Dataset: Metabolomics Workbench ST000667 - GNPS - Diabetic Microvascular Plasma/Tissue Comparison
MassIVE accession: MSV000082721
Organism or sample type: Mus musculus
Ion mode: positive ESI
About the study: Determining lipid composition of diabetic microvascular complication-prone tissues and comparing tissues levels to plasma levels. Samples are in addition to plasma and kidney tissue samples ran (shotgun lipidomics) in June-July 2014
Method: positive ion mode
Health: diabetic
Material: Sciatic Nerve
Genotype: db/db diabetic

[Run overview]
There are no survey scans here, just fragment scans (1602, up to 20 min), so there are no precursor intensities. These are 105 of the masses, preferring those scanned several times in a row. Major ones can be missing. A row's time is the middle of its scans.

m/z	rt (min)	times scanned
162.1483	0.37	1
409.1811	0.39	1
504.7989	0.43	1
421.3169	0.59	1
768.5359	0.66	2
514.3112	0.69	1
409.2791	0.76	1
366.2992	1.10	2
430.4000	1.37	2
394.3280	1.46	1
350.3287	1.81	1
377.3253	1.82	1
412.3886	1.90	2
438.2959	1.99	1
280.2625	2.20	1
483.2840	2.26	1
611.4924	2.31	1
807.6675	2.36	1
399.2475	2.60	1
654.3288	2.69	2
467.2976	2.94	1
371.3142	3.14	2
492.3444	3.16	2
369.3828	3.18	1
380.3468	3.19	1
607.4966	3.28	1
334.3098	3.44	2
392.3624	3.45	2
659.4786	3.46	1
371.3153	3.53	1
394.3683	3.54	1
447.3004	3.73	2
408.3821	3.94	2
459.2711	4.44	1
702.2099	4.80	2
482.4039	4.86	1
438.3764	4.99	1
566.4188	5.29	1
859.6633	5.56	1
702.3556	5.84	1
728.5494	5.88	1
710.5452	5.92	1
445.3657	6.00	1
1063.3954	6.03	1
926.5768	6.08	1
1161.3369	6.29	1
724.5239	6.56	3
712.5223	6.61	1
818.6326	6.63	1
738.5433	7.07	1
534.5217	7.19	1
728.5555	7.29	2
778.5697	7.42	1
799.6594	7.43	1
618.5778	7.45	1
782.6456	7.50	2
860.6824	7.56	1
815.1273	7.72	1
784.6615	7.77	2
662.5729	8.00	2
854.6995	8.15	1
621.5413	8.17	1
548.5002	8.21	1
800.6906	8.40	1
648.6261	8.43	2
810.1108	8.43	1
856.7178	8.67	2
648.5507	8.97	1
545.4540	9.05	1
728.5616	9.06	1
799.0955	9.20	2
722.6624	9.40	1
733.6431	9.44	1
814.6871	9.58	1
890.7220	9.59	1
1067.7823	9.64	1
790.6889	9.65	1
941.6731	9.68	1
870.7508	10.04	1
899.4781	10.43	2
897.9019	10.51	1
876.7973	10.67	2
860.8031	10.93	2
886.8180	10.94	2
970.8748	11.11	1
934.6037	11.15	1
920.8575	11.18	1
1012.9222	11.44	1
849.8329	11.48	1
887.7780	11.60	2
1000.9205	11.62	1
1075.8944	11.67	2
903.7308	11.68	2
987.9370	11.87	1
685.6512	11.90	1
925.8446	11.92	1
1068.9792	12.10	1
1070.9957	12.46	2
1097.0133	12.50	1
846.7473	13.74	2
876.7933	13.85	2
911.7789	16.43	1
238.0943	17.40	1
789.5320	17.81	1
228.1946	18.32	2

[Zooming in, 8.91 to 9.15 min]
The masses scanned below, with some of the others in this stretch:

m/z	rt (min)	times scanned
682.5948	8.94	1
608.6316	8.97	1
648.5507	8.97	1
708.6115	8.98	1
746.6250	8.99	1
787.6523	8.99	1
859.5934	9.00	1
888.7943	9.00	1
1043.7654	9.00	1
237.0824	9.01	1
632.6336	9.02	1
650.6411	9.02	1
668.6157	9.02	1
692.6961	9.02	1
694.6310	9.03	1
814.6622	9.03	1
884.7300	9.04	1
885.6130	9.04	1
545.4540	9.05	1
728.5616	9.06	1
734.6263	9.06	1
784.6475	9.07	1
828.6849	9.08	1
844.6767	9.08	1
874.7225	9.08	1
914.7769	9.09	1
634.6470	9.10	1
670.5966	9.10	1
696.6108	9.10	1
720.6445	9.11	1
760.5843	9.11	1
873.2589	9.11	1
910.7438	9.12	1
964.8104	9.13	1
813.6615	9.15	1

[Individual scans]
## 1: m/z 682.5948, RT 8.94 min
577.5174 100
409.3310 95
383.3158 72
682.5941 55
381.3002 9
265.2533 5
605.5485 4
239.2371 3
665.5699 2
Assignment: Ion C41H80NO6+, likely [M+NH4]+ of C41H76O6; structure open. (p = 0.99). Class: Glycerolipids.
Annotated peaks: 682.5941 C41H80NO6+ precursor; 577.5174 C37H69O4+ loss of C4H11NO2; 409.3310 C25H45O4+; 383.3158 C23H43O4+; 381.3002 C23H41O4+; 265.2533 C18H33O+

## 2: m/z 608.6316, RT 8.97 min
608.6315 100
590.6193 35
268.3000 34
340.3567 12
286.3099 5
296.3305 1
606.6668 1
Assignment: Ion C40H82NO2+, likely [M+H]+ of C40H81NO2; structure open. (p = 1.00). Class: Fatty Acyls.
Annotated peaks: 608.6315 C40H82NO2+ precursor; 340.3567 C22H46NO+; 286.3099 C18H40NO+; 268.3000 C18H38N+

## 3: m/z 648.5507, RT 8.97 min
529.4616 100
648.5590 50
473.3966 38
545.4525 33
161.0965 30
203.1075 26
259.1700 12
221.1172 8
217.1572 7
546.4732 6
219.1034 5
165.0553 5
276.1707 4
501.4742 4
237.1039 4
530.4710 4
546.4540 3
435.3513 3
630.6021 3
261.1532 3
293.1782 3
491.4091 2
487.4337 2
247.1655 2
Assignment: Ion formula probably C40H74NO5+. (p = 0.59).
Annotated peaks: 648.5590 C40H74NO5+ precursor; 529.4616 C35H61O3+ loss of C5H13NO2; 473.3966 C31H53O3+ loss of C9H21NO2; 259.1700 C17H23O2+; 221.1172 C13H17O3+; 203.1075 C13H15O2+; 165.0553 C9H9O3+; 161.0965 C11H13O+

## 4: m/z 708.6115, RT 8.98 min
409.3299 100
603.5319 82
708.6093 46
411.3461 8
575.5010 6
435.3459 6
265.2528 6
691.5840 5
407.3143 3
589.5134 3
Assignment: Ion C43H82NO6+, likely [M+NH4]+ of C43H78O6; structure open. (p = 0.97). Class: Glycerolipids.
Annotated peaks: 708.6093 C43H82NO6+ precursor; 691.5840 C43H79O6+ loss of NH3; 603.5319 C39H71O4+ loss of C4H11NO2; 575.5010 C37H67O4+ loss of C6H15NO2; 435.3459 C27H47O4+; 411.3461 C25H47O4+; 409.3299 C25H45O4+; 265.2528 C18H33O+

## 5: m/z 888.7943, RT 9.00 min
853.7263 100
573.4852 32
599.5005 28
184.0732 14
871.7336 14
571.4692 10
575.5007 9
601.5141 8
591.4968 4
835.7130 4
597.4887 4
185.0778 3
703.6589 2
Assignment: Ion formula probably C56H106NO6+.

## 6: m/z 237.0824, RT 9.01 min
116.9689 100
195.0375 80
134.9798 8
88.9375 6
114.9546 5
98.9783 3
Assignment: Likely inorganic or metal-containing ion. (p = 0.93)

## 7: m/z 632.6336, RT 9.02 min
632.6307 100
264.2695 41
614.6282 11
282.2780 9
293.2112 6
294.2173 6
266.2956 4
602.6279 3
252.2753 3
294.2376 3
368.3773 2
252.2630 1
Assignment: The ion is C42H82NO2+. (p = 1.00). Class: Sphingolipids.
Annotated peaks: 632.6307 C42H82NO2+ precursor; 614.6282 C42H80NO+ loss of H2O; 602.6279 C41H80NO+ loss of CH2O; 282.2780 C18H36NO+; 264.2695 C18H34N+

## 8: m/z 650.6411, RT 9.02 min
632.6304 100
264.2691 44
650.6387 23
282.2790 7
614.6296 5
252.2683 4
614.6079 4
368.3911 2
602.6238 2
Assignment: Fragments are those of a ceramide. Mass fits Cer 18:1;O2/24:0, C42H83NO3, as [M+H]+.
Annotated peaks: 650.6387 C42H84NO3+ precursor; 632.6304 C42H82NO2+ loss of H2O; 282.2790 C18H36NO+; 264.2691 C18H34N+

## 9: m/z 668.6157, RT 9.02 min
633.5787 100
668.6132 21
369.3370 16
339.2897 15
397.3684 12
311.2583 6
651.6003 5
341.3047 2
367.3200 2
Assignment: Ion C41H82NO5+, likely [M+NH4]+ of C41H78O5; structure open. (p = 0.98). Class: Glycerolipids.
Annotated peaks: 668.6132 C41H82NO5+ precursor; 633.5787 C41H77O4+ loss of H2O + NH3; 397.3684 C25H49O3+; 369.3370 C23H45O3+; 339.2897 C21H39O3+; 311.2583 C19H35O3+

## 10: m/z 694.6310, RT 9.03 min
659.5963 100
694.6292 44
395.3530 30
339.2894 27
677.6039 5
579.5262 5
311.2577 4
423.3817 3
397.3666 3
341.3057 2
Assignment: The fragments point to diacylglycerol: DG 18:1_22:1, C43H80O5, [M+NH4]+.
Annotated peaks: 694.6292 C43H84NO5+ precursor; 659.5963 C43H79O4+ loss of H2O + NH3; 395.3530 C25H47O3+; 339.2894 C21H39O3+

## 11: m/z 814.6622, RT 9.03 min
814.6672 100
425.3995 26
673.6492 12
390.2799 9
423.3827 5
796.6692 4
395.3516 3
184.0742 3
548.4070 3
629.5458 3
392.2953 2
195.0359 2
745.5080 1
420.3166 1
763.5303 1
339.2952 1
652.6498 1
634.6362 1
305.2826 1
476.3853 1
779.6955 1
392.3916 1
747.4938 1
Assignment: The ion is C47H93NO7P+. (p = 1.00). Class: Glycerophospholipids.
Annotated peaks: 814.6672 C47H93NO7P+ precursor; 673.6492 C45H85O3+ loss of C2H8NO4P; 548.4070 C29H59NO6P+; 425.3995 C27H53O3+; 423.3827 C27H51O3+; 395.3516 C25H47O3+; 184.0742 C5H15NO4P+

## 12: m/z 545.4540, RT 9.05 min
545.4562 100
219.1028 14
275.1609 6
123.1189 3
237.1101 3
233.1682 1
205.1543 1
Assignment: Ion formula probably C35H61O4+. This scan alone may not settle the call. (p = 0.84).
Annotated peaks: 545.4562 C35H61O4+ precursor; 219.1028 C13H15O3+

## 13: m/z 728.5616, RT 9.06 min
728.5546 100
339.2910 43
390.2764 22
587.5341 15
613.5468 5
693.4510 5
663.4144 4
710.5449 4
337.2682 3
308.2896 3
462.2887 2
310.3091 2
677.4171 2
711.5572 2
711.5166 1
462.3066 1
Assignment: Lipid PE O-36:3 (C41H78NO7P, [M+H]+); chains and positions are not fixed. (p = 0.91).
Annotated peaks: 728.5546 C41H79NO7P+ precursor; 710.5449 C41H77NO6P+ loss of H2O; 613.5468 C40H71NO3+•; 390.2764 C20H41NO4P+; 339.2910 C21H39O3+; 310.3091 C20H40NO+

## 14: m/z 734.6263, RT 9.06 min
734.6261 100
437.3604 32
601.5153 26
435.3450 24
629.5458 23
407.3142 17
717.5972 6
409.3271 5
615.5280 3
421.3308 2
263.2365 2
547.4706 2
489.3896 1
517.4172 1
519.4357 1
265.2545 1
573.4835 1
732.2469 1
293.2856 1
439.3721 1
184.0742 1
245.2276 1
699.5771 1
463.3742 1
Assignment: Lipid: TG 42:3 (C45H80O6, [M+NH4]+). Only the total of carbons and double bonds is known.
Annotated peaks: 734.6261 C45H84NO6+ precursor; 547.4706 C35H63O4+ loss of C10H21NO2; 437.3604 C27H49O4+; 435.3450 C27H47O4+; 421.3308 C26H45O4+; 407.3142 C25H43O4+; 263.2365 C18H31O+

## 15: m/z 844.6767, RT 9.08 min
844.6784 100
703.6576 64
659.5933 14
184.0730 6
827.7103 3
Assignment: The ion is C48H95NO8P+. (p = 1.00). Class: Glycerophospholipids.
Annotated peaks: 844.6784 C48H95NO8P+ precursor; 703.6576 C46H87O4+ loss of C2H8NO4P; 184.0730 C5H15NO4P+

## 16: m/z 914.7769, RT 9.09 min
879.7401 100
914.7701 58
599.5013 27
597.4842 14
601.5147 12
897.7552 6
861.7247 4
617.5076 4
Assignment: No formula scored well. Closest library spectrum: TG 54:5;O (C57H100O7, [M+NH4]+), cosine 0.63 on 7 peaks; too weak to name it.

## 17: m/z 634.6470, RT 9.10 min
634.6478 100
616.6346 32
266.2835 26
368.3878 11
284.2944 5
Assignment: The ion is C42H84NO2+. (p = 1.00).
Annotated peaks: 634.6478 C42H84NO2+ precursor; 368.3878 C24H50NO+; 284.2944 C18H38NO+; 266.2835 C18H36N+

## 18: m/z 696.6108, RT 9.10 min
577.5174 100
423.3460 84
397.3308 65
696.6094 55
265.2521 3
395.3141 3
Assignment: Ion C42H82NO6+, likely [M+NH4]+ of C42H78O6; structure open. (p = 0.98). Class: Glycerolipids.
Annotated peaks: 696.6094 C42H82NO6+ precursor; 577.5174 C37H69O4+ loss of C5H13NO2; 423.3460 C26H47O4+; 397.3308 C24H45O4+

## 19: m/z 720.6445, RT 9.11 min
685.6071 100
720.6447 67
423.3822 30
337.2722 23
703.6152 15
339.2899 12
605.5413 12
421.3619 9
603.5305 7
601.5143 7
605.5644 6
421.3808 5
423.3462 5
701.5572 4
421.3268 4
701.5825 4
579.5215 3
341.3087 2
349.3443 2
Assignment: Fragments are those of a diacylglycerol. Mass fits DG 42:3, C45H82O5, as [M+NH4]+.
Annotated peaks: 720.6447 C45H86NO5+ precursor; 605.5644 C43H73O+; 605.5413 C38H71NO4+•; 423.3822 C27H51O3+; 423.3462 C26H47O4+; 339.2899 C21H39O3+; 337.2722 C21H37O3+

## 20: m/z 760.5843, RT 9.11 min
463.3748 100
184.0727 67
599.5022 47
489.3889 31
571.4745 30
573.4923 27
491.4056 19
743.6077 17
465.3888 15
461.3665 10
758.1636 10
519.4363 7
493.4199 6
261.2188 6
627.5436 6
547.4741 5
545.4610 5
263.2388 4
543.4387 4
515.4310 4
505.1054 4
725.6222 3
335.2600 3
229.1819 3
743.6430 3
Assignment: Level 3: PC 34:1 | C42H82NO8P | [M+H]+.
Annotated peaks: 599.5022 C39H67O4+; 547.4741 C35H63O4+; 263.2388 C18H31O+; 184.0727 C5H15NO4P+

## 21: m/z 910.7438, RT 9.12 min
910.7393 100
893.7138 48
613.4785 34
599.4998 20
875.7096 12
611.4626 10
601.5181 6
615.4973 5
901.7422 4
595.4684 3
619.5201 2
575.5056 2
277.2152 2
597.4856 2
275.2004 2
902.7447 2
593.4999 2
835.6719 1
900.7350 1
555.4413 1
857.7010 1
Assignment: Precursor loses H2O + NH3 to 875.7096. No formula scored well. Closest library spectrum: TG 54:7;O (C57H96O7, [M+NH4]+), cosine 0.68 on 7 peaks; too weak to name it.

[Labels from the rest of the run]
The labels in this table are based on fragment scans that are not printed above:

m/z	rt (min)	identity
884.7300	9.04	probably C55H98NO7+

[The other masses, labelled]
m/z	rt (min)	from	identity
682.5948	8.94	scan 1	probably C41H76O6 [M+NH4]+
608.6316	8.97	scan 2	probably C40H81NO2 [M+H]+
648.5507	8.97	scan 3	tentatively C40H74NO5+
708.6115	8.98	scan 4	probably C43H78O6 [M+NH4]+
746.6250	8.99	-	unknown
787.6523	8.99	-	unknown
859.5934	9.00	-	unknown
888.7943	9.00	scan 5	tentatively C56H106NO6+
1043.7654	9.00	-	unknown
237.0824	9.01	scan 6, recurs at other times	probably an inorganic or metal-containing ion (perhaps background, or a peak's tail)
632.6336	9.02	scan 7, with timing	probably [M+H-H2O]+ of the molecule that gives 650.6411 (Cer 18:1;O2/24:0)
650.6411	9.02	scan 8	Cer 18:1;O2/24:0, C42H83NO3 [M+H]+
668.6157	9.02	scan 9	probably C41H78O5 [M+NH4]+
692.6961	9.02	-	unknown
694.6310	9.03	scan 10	DG 18:1_22:1, C43H80O5 [M+NH4]+
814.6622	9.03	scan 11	C47H93NO7P+
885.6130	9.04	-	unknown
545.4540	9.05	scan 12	tentatively C35H61O4+
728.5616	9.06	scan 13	PE O-36:3, C41H78NO7P [M+H]+
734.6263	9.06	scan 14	TG 42:3, C45H80O6 [M+NH4]+
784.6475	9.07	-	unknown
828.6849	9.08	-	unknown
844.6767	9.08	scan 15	C48H95NO8P+
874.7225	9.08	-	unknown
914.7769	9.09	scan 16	unknown
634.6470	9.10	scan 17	C42H84NO2+
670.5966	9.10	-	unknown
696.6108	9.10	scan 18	probably C42H78O6 [M+NH4]+
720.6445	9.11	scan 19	DG 42:3, C45H82O5 [M+NH4]+
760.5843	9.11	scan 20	PC 34:1, C42H82NO8P [M+H]+
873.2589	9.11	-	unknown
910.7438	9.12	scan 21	unknown
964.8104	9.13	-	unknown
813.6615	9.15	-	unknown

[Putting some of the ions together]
- At 9.02 min, 2 masses probably come from one molecule, Cer 18:1;O2/24:0 (C42H83NO3): 650.6411 [M+H]+ and 632.6336 [M+H-H2O]+.